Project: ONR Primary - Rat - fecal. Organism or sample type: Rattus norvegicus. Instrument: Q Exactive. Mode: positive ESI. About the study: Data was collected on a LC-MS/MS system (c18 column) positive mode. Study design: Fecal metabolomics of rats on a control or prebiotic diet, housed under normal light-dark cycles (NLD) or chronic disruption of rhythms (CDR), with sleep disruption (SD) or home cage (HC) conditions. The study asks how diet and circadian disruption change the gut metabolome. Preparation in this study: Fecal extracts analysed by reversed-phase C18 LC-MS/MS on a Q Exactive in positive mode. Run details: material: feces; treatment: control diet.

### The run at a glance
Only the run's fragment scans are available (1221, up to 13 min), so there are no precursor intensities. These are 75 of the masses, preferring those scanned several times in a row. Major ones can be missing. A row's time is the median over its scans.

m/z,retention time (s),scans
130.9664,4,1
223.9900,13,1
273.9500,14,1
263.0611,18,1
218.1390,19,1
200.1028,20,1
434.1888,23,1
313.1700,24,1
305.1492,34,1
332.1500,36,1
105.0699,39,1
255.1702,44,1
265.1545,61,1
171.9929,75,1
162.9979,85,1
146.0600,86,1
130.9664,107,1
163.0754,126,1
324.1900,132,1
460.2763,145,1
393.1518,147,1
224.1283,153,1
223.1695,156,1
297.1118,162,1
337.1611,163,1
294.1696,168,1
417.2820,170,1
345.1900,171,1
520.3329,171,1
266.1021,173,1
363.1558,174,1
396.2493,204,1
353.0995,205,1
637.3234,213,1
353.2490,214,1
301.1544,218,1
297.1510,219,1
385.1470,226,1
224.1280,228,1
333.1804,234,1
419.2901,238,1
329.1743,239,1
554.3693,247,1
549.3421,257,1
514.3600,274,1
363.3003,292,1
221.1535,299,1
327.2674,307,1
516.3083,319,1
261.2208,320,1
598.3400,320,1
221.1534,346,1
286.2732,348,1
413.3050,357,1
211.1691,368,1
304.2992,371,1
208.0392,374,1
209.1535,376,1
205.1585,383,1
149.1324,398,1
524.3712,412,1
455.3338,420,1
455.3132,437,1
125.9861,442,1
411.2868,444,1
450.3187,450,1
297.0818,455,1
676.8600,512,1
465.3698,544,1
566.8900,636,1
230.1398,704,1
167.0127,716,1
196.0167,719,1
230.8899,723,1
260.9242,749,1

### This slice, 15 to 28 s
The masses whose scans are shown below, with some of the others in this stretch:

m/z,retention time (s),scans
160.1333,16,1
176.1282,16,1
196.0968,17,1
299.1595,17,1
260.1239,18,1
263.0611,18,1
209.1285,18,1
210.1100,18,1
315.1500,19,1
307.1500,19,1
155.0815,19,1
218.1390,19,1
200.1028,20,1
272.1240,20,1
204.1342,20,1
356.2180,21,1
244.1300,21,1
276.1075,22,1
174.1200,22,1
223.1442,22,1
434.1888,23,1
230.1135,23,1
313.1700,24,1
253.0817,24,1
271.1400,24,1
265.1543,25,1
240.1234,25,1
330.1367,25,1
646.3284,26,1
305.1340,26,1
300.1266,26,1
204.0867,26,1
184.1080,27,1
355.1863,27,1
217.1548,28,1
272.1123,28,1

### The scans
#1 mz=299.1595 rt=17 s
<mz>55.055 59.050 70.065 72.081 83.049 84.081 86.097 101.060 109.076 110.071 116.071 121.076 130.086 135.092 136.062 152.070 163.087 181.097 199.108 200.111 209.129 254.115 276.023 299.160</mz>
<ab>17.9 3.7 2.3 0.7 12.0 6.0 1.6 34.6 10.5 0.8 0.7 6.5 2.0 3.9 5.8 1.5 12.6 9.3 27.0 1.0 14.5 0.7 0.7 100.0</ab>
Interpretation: Tentative composition C14H23N2O5+. This ion alone may not settle the call.
Assigned peaks: m/z 55.055 C4H7+; m/z 59.050 C3H7O+; m/z 70.065 C4H8N+; m/z 83.049 C5H7O+; m/z 84.081 C5H10N+; m/z 86.097 C5H12N+; m/z 101.060 C5H9O2+; m/z 109.076 C6H9N2+; m/z 121.076 C7H9N2+; m/z 130.086 C6H12NO2+; m/z 135.092 C8H11N2+; m/z 152.070 C8H10NO2+; m/z 163.087 C9H11N2O+; m/z 181.097 C9H13N2O2+; m/z 199.108 C9H15N2O3+; m/z 209.129 C11H17N2O2+ (C3H6O3 lost); m/z 299.160 C14H23N2O5+ (precursor)

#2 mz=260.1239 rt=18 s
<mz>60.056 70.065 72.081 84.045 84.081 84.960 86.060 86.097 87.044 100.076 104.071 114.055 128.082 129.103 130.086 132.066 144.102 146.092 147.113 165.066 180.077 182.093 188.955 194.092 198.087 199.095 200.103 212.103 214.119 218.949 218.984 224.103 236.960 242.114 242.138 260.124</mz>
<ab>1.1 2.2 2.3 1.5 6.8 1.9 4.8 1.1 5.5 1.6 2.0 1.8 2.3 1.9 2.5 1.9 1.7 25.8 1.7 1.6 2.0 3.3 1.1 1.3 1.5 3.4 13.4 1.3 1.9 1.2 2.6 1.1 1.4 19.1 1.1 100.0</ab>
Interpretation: Ion formula C10H18N3O5+; adduct and structure open.
Assigned peaks: m/z 70.065 C4H8N+; m/z 72.081 C4H10N+; m/z 84.045 C4H6NO+; m/z 84.081 C5H10N+; m/z 86.060 C4H8NO+; m/z 86.097 C5H12N+; m/z 87.044 C4H7O2+; m/z 100.076 C5H10NO+; m/z 104.071 C4H10NO2+; m/z 114.055 C5H8NO2+; m/z 128.082 C5H10N3O+; m/z 129.103 C6H13N2O+; m/z 130.086 C6H12NO2+; m/z 132.066 C5H10NO3+; m/z 144.102 C7H14NO2+; m/z 146.092 C5H12N3O2+; m/z 147.113 C6H15N2O2+; m/z 165.066 C8H9N2O2+; m/z 180.077 C8H10N3O2+; m/z 182.093 C8H12N3O2+ (C2H6O3 lost); m/z 194.092 C9H12N3O2+; m/z 198.087 C8H12N3O3+ (C2H6O2 lost); m/z 199.095 C8H13N3O3+•; m/z 200.103 C8H14N3O3+ (C2H4O2 lost); m/z 212.103 C9H14N3O3+ (CH4O2 lost); m/z 214.119 C9H16N3O3+ (CH2O2 lost); m/z 224.103 C10H14N3O3+ (2 H2O lost); m/z 242.114 C10H16N3O4+ (H2O lost); m/z 260.124 C10H18N3O5+ (precursor)

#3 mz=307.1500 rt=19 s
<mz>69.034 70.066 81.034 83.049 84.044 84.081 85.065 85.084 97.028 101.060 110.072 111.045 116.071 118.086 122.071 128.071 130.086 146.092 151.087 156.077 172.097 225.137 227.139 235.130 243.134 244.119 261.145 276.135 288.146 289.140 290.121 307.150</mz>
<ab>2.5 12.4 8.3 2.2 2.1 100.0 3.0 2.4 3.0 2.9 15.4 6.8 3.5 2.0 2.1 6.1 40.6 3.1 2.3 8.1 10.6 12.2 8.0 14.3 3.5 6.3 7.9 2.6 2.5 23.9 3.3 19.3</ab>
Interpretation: Ion C12H23N2O7+, likely [M+H]+ of C12H22N2O7; structure open. Class: Carboxylic acids and derivatives.
Assigned peaks: m/z 70.066 C4H8N+; m/z 81.034 C5H5O+; m/z 84.081 C5H10N+; m/z 111.045 C6H7O2+; m/z 128.071 C6H10NO2+; m/z 130.086 C6H12NO2+; m/z 172.097 C8H14NO3+; m/z 227.139 C11H19N2O3+ (CH4O4 lost); m/z 235.130 C9H19N2O5+ (C3H4O2 lost); m/z 244.119 C11H18NO5+ (CH5NO2 lost); m/z 261.145 C11H21N2O5+ (CH2O2 lost); m/z 289.140 C12H21N2O6+ (H2O lost); m/z 307.150 C12H23N2O7+ (precursor)

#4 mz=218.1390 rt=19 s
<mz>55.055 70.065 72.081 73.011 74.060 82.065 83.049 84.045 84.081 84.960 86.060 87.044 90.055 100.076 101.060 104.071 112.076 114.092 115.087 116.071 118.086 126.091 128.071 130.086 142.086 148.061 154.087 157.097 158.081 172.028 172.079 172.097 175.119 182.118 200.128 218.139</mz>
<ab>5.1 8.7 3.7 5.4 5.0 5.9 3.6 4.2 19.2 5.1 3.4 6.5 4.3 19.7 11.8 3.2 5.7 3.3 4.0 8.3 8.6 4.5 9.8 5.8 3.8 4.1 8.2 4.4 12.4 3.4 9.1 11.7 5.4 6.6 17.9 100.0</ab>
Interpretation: Tentative composition C10H20NO4+.
Assigned peaks: m/z 55.055 C4H7+; m/z 70.065 C4H8N+; m/z 72.081 C4H10N+; m/z 74.060 C3H8NO+; m/z 82.065 C5H8N+; m/z 83.049 C5H7O+; m/z 84.045 C4H6NO+; m/z 84.081 C5H10N+; m/z 86.060 C4H8NO+; m/z 87.044 C4H7O2+; m/z 90.055 C3H8NO2+; m/z 100.076 C5H10NO+; m/z 101.060 C5H9O2+; m/z 104.071 C4H10NO2+; m/z 112.076 C6H10NO+; m/z 114.092 C6H12NO+; m/z 116.071 C5H10NO2+; m/z 118.086 C5H12NO2+; m/z 126.091 C7H12NO+ (C3H8O3 lost); m/z 128.071 C6H10NO2+ (C4H10O2 lost); m/z 130.086 C6H12NO2+ (C4H8O2 lost); m/z 142.086 C7H12NO2+ (C3H8O2 lost); m/z 148.061 C5H10NO4+ (C5H10 lost); m/z 154.087 C8H12NO2+; m/z 158.081 C7H12NO3+ (C3H8O lost); m/z 172.097 C8H14NO3+ (C2H6O lost); m/z 182.118 C10H16NO2+ (2 H2O lost); m/z 200.128 C10H18NO3+ (H2O lost); m/z 218.139 C10H20NO4+ (precursor)

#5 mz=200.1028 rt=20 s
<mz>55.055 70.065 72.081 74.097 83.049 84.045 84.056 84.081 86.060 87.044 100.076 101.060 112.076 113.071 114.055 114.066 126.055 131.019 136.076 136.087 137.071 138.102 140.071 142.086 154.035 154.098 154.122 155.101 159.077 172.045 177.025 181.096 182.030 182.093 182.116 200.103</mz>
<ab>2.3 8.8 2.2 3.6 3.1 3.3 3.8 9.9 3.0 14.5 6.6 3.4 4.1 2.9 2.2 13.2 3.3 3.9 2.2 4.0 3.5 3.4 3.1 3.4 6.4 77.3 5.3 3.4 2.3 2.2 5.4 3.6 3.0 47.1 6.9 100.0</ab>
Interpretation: Ion formula C8H14N3O3+; adduct and structure open.
Assigned peaks: m/z 70.065 C4H8N+; m/z 74.097 C4H12N+; m/z 83.049 C5H7O+; m/z 84.045 C4H6NO+; m/z 84.056 C3H6N3+; m/z 84.081 C5H10N+; m/z 87.044 C4H7O2+; m/z 100.076 C5H10NO+; m/z 101.060 C5H9O2+ (C3H5N3O lost); m/z 112.076 C6H10NO+ (C2H4N2O2 lost); m/z 114.066 C4H8N3O+ (C4H6O2 lost); m/z 126.055 C6H8NO2+ (C2H6N2O lost); m/z 136.087 C7H10N3+ (CH2O2 + H2O lost); m/z 137.071 C7H9N2O+ (CH5NO2 lost); m/z 138.102 C7H12N3+ (CH2O3 lost); m/z 140.071 C7H10NO2+ (CH4N2O lost); m/z 142.086 C7H12NO2+ (CH2N2O lost); m/z 154.098 C7H12N3O+ (CH2O2 lost); m/z 182.093 C8H12N3O2+ (H2O lost); m/z 200.103 C8H14N3O3+ (precursor)

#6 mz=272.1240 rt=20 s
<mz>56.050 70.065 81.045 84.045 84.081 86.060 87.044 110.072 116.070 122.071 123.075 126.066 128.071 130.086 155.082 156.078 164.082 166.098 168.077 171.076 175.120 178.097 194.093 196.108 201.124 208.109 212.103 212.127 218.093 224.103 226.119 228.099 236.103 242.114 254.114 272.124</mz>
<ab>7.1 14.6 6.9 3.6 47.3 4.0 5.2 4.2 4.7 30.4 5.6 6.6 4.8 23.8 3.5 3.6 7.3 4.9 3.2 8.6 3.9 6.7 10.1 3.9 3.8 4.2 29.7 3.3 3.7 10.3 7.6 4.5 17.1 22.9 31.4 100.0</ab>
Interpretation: Ion formula C11H18N3O5+; adduct and structure open.
Assigned peaks: m/z 56.050 C3H6N+; m/z 70.065 C4H8N+; m/z 81.045 C4H5N2+; m/z 84.045 C4H6NO+; m/z 84.081 C5H10N+; m/z 86.060 C4H8NO+; m/z 87.044 C4H7O2+; m/z 110.072 C5H8N3+; m/z 116.070 C5H10NO2+; m/z 122.071 C6H8N3+; m/z 126.066 C5H8N3O+; m/z 128.071 C6H10NO2+; m/z 130.086 C6H12NO2+; m/z 155.082 C7H11N2O2+; m/z 156.078 C6H10N3O2+; m/z 164.082 C8H10N3O+; m/z 166.098 C8H12N3O+; m/z 168.077 C7H10N3O2+; m/z 171.076 C7H11N2O3+; m/z 178.097 C9H12N3O+ (C2H6O4 lost); m/z 194.093 C9H12N3O2+ (C2H6O3 lost); m/z 196.108 C9H14N3O2+ (C2H4O3 lost); m/z 201.124 C9H17N2O3+ (C2HNO2 lost); m/z 208.109 C10H14N3O2+ (CH2O2 + H2O lost); m/z 212.103 C9H14N3O3+ (C2H4O2 lost); m/z 218.093 C11H12N3O2+ (3 H2O lost); m/z 224.103 C10H14N3O3+ (CH4O2 lost); m/z 226.119 C10H16N3O3+ (CH2O2 lost); m/z 228.099 C9H14N3O4+ (C2H4O lost); m/z 236.103 C11H14N3O3+ (2 H2O lost); m/z 242.114 C10H16N3O4+ (CH2O lost); m/z 254.114 C11H16N3O4+ (H2O lost); m/z 272.124 C11H18N3O5+ (precursor)

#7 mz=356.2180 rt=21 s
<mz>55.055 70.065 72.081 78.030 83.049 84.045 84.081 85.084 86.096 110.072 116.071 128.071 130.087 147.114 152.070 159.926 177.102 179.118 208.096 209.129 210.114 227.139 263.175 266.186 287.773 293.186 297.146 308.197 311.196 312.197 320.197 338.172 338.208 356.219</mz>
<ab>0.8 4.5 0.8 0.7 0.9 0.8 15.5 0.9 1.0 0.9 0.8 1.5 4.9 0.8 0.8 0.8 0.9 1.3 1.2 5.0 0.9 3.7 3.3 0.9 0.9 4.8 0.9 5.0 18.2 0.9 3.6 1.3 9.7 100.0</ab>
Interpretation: Ion C17H30N3O5+, likely [M+H]+ of C17H29N3O5; structure open. Class: Carboxylic acids and derivatives.
Chance of each structure for C17H29N3O5 [M+H]+: NC(CCCCN=C1CNCC(CC=CCC(=O)O)C1CO)C(=O)O (in silico), p=15%; none of these, p=85%
Assigned peaks: m/z 55.055 C4H7+; m/z 70.065 C4H8N+; m/z 72.081 C4H10N+; m/z 83.049 C5H7O+; m/z 84.045 C4H6NO+; m/z 84.081 C5H10N+; m/z 86.096 C5H12N+; m/z 110.072 C5H8N3+; m/z 116.071 C5H10NO2+; m/z 128.071 C6H10NO2+; m/z 130.087 C6H12NO2+; m/z 147.114 C6H15N2O2+; m/z 152.070 C8H10NO2+; m/z 177.102 C10H13N2O+; m/z 179.118 C10H15N2O+; m/z 208.096 C11H14NO3+; m/z 209.129 C11H17N2O2+; m/z 227.139 C11H19N2O3+; m/z 263.175 C15H23N2O2+ (C2H7NO3 lost); m/z 266.186 C14H24N3O2+ (C3H6O3 lost); m/z 293.186 C16H25N2O3+ (CH5NO2 lost); m/z 297.146 C14H21N2O5+ (C3H9N lost); m/z 308.197 C16H26N3O3+ (CH4O2 lost); m/z 311.196 C16H27N2O4+ (CH3NO lost); m/z 320.197 C17H26N3O3+ (2 H2O lost); m/z 338.208 C17H28N3O4+ (H2O lost); m/z 356.219 C17H30N3O5+ (precursor)

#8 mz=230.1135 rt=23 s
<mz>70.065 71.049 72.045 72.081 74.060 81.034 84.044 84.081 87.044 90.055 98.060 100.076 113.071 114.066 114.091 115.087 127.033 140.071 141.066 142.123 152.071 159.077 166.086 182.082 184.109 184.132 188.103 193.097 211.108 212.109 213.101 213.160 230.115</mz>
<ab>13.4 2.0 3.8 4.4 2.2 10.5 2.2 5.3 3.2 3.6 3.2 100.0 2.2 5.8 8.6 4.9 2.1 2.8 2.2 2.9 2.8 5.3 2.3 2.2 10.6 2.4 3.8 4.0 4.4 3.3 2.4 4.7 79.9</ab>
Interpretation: Ion formula C9H16N3O4+; adduct and structure open.
Assigned peaks: m/z 70.065 C4H8N+; m/z 72.081 C4H10N+; m/z 81.034 C5H5O+; m/z 84.081 C5H10N+; m/z 100.076 C5H10NO+; m/z 114.066 C4H8N3O+; m/z 114.091 C6H12NO+; m/z 115.087 C5H11N2O+; m/z 159.077 C6H11N2O3+ (C3H5NO lost); m/z 184.109 C8H14N3O2+ (CH2O2 lost); m/z 230.115 C9H16N3O4+ (precursor)

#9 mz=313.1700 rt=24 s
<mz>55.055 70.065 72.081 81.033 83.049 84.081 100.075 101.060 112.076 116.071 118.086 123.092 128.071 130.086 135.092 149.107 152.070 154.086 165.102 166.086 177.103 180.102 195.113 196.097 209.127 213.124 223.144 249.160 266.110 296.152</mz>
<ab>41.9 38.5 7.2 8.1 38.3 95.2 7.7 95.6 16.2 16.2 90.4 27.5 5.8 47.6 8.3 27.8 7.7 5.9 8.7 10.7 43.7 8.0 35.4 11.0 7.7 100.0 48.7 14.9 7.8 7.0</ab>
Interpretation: By mass alone: 149.107 C9H13N2+, 135.092 C8H11N2+, 130.086 C6H12NO2+, 128.071 C6H10NO2+, 123.092 C7H11N2+, 118.086 C5H12NO2+, 116.071 C5H10NO2+, 112.076 C6H10NO+, 101.060 C5H9O2+, 84.081 C5H10N+, 83.049 C5H7O+, 72.081 C4H10N+, 70.065 C4H8N+, 55.055 C4H7+. Formula: undetermined. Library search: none.

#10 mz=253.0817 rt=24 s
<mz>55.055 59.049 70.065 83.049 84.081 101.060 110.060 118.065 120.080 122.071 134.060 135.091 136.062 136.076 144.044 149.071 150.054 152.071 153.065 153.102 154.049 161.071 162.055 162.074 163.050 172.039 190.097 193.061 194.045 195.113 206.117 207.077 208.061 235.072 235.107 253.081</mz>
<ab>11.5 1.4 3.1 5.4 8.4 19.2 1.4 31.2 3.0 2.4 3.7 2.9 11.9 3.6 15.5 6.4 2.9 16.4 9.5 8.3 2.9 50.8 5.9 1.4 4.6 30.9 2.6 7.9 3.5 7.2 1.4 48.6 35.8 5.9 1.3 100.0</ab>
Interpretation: Ion C11H13N2O5+, likely [M+H]+ of C11H12N2O5; structure open.
Chance of each structure for C11H12N2O5 [M+H]+: 2-[(2-aminobenzoyl)amino]butanedioic acid, Nc1ccccc1C(=O)NC(CC(=O)O)C(=O)O, p=10%; none of these, p=90%
Assigned peaks: m/z 55.055 C4H7+; m/z 70.065 C4H8N+; m/z 83.049 C5H7O+; m/z 84.081 C5H10N+; m/z 101.060 C5H9O2+; m/z 118.065 C8H8N+; m/z 120.080 C8H10N+; m/z 134.060 C8H8NO+; m/z 135.091 C8H11N2+; m/z 136.076 C8H10NO+; m/z 144.044 C9H6NO+; m/z 149.071 C8H9N2O+; m/z 150.054 C8H8NO2+; m/z 152.071 C8H10NO2+; m/z 153.065 C7H9N2O2+; m/z 153.102 C8H13N2O+ (C3O4 lost); m/z 154.049 C7H8NO3+ (C4H5NO2 lost); m/z 161.071 C9H9N2O+ (C2H4O4 lost); m/z 162.055 C9H8NO2+ (C2H5NO3 lost); m/z 163.050 C8H7N2O2+ (C3H6O3 lost); m/z 172.039 C10H6NO2+; m/z 193.061 C9H9N2O3+ (C2H4O2 lost); m/z 194.045 C9H8NO4+ (C2H5NO lost); m/z 207.077 C10H11N2O3+ (CH2O2 lost); m/z 208.061 C10H10NO4+ (CH3NO lost); m/z 235.072 C11H11N2O4+ (H2O lost); m/z 253.081 C11H13N2O5+ (precursor)

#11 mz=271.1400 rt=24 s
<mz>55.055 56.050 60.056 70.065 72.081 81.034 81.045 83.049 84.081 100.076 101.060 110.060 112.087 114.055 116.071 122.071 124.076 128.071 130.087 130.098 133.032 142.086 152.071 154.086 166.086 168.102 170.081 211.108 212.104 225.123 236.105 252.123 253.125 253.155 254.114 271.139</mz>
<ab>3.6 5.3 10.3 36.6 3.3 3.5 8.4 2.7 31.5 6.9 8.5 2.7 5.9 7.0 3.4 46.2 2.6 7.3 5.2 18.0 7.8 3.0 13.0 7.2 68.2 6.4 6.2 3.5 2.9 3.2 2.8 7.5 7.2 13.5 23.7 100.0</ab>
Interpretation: Ion formula C11H19N4O4+; adduct and structure open. Class: Carboxylic acids and derivatives.
Assigned peaks: m/z 55.055 C4H7+; m/z 56.050 C3H6N+; m/z 70.065 C4H8N+; m/z 72.081 C4H10N+; m/z 81.034 C5H5O+; m/z 81.045 C4H5N2+; m/z 84.081 C5H10N+; m/z 100.076 C5H10NO+; m/z 101.060 C5H9O2+; m/z 112.087 C5H10N3+; m/z 114.055 C5H8NO2+; m/z 116.071 C5H10NO2+; m/z 122.071 C6H8N3+; m/z 128.071 C6H10NO2+; m/z 130.087 C6H12NO2+; m/z 130.098 C5H12N3O+; m/z 142.086 C7H12NO2+; m/z 152.071 C8H10NO2+; m/z 154.086 C8H12NO2+; m/z 166.086 C9H12NO2+; m/z 168.102 C9H14NO2+; m/z 170.081 C8H12NO3+; m/z 211.108 C10H15N2O3+ (CH4N2O lost); m/z 252.123 C11H16N4O3+•; m/z 254.114 C11H16N3O4+ (NH3 lost); m/z 271.139 C11H19N4O4+ (precursor)

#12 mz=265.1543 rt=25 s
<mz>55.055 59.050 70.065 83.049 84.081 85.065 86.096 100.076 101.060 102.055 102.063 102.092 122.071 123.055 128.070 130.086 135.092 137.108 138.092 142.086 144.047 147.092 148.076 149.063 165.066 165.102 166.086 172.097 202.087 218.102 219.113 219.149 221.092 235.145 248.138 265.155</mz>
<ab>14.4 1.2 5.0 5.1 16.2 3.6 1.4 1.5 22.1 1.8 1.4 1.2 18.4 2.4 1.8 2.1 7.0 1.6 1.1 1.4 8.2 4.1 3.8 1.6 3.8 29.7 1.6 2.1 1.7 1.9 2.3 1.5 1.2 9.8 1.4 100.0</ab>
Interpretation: Ion formula C14H21N2O3+; adduct and structure open. This ion alone may not settle the call.
Assigned peaks: m/z 55.055 C4H7+; m/z 70.065 C4H8N+; m/z 83.049 C5H7O+; m/z 84.081 C5H10N+; m/z 85.065 C5H9O+; m/z 86.096 C5H12N+; m/z 100.076 C5H10NO+; m/z 101.060 C5H9O2+; m/z 102.055 C4H8NO2+; m/z 123.055 C6H7N2O+; m/z 128.070 C6H10NO2+; m/z 130.086 C6H12NO2+; m/z 135.092 C8H11N2+; m/z 137.108 C8H13N2+; m/z 142.086 C7H12NO2+; m/z 147.092 C9H11N2+; m/z 148.076 C9H10NO+; m/z 165.066 C8H9N2O2+; m/z 165.102 C9H13N2O+; m/z 166.086 C9H12NO2+ (C5H9NO lost); m/z 172.097 C8H14NO3+ (C6H7N lost); m/z 202.087 C12H12NO2+; m/z 219.113 C12H15N2O2+ (C2H6O lost); m/z 219.149 C13H19N2O+ (CH2O2 lost); m/z 235.145 C13H19N2O2+ (CH2O lost); m/z 265.155 C14H21N2O3+ (precursor)

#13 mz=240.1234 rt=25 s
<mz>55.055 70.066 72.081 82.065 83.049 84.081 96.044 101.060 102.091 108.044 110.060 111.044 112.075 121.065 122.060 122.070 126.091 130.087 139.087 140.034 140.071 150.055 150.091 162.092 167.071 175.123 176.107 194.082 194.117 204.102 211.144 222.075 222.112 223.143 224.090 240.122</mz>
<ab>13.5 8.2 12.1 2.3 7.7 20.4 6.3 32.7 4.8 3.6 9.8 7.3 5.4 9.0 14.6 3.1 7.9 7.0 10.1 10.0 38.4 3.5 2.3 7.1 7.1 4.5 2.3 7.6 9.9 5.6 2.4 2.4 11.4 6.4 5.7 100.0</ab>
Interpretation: Ion C12H18NO4+, likely [M+H]+ of C12H17NO4; structure open.
Assigned peaks: m/z 55.055 C4H7+; m/z 70.066 C4H8N+; m/z 72.081 C4H10N+; m/z 82.065 C5H8N+; m/z 83.049 C5H7O+; m/z 84.081 C5H10N+; m/z 96.044 C5H6NO+; m/z 101.060 C5H9O2+; m/z 102.091 C5H12NO+; m/z 108.044 C6H6NO+; m/z 110.060 C6H8NO+; m/z 111.044 C6H7O2+; m/z 112.075 C6H10NO+; m/z 121.065 C8H9O+; m/z 122.060 C7H8NO+; m/z 126.091 C7H12NO+; m/z 130.087 C6H12NO2+; m/z 140.034 C6H6NO3+; m/z 140.071 C7H10NO2+; m/z 150.055 C8H8NO2+ (C4H10O2 lost); m/z 150.091 C9H12NO+ (C3H6O3 lost); m/z 162.092 C10H12NO+ (C2H6O3 lost); m/z 167.071 C9H11O3+ (C3H7NO lost); m/z 176.107 C11H14NO+ (CH2O2 + H2O lost); m/z 194.117 C11H16NO2+ (CH2O2 lost); m/z 204.102 C12H14NO2+ (2 H2O lost); m/z 222.112 C12H16NO3+ (H2O lost); m/z 240.122 C12H18NO4+ (precursor)

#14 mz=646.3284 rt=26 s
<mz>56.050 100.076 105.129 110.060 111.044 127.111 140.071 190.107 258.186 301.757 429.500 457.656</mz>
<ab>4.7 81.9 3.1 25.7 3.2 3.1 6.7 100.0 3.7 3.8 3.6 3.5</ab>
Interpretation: By mass alone: 140.071 C7H10NO2+, 110.060 C6H8NO+, 100.076 C5H10NO+. Candidate ion formulas, none certain: C27H52NO16+ 0.57. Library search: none.

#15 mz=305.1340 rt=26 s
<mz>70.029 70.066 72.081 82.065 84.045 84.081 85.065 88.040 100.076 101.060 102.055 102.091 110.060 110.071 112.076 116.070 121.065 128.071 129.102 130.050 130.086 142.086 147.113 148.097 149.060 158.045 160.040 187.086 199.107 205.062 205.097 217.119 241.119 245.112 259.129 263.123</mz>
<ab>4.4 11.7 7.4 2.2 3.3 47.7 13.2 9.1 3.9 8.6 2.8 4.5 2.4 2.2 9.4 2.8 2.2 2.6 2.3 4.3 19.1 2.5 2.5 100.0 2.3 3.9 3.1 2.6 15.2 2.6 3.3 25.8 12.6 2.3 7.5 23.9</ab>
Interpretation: Ion C12H21N2O7+, likely [M+H]+ of C12H20N2O7; structure open.
Assigned peaks: m/z 70.029 C3H4NO+; m/z 70.066 C4H8N+; m/z 72.081 C4H10N+; m/z 84.081 C5H10N+; m/z 85.065 C5H9O+; m/z 88.040 C3H6NO2+; m/z 101.060 C5H9O2+; m/z 102.091 C5H12NO+; m/z 112.076 C6H10NO+; m/z 130.050 C5H8NO3+; m/z 130.086 C6H12NO2+; m/z 148.097 C6H14NO3+; m/z 199.107 C9H15N2O3+; m/z 217.119 C9H17N2O4+ (C3H4O3 lost); m/z 241.119 C11H17N2O4+ (CH2O2 + H2O lost); m/z 259.129 C11H19N2O5+ (CH2O2 lost); m/z 263.123 C10H19N2O6+ (C2H2O lost)

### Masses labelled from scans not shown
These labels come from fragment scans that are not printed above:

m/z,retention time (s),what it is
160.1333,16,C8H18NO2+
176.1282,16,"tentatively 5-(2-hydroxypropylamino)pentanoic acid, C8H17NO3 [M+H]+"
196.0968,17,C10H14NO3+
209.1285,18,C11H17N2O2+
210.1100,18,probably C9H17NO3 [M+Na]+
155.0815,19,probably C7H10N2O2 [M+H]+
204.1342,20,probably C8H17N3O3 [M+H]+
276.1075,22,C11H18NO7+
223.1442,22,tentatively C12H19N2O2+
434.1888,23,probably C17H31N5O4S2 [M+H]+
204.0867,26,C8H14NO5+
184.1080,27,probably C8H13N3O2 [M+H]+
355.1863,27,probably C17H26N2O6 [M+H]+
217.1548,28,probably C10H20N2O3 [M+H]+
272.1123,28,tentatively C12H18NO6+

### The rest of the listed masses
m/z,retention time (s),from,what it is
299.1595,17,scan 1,tentatively C14H23N2O5+
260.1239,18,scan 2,C10H18N3O5+
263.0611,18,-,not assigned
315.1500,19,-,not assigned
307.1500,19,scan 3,probably C12H22N2O7 [M+H]+
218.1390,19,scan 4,tentatively C10H20NO4+
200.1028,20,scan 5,C8H14N3O3+
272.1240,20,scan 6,C11H18N3O5+
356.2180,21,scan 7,probably C17H29N3O5 [M+H]+
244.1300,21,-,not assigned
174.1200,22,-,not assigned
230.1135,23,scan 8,C9H16N3O4+
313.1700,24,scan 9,not assigned
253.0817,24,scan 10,probably C11H12N2O5 [M+H]+
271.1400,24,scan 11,C11H19N4O4+
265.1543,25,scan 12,probably C14H21N2O3+
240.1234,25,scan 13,probably C12H17NO4 [M+H]+
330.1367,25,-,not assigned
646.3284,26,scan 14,not assigned
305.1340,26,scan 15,probably C12H20N2O7 [M+H]+
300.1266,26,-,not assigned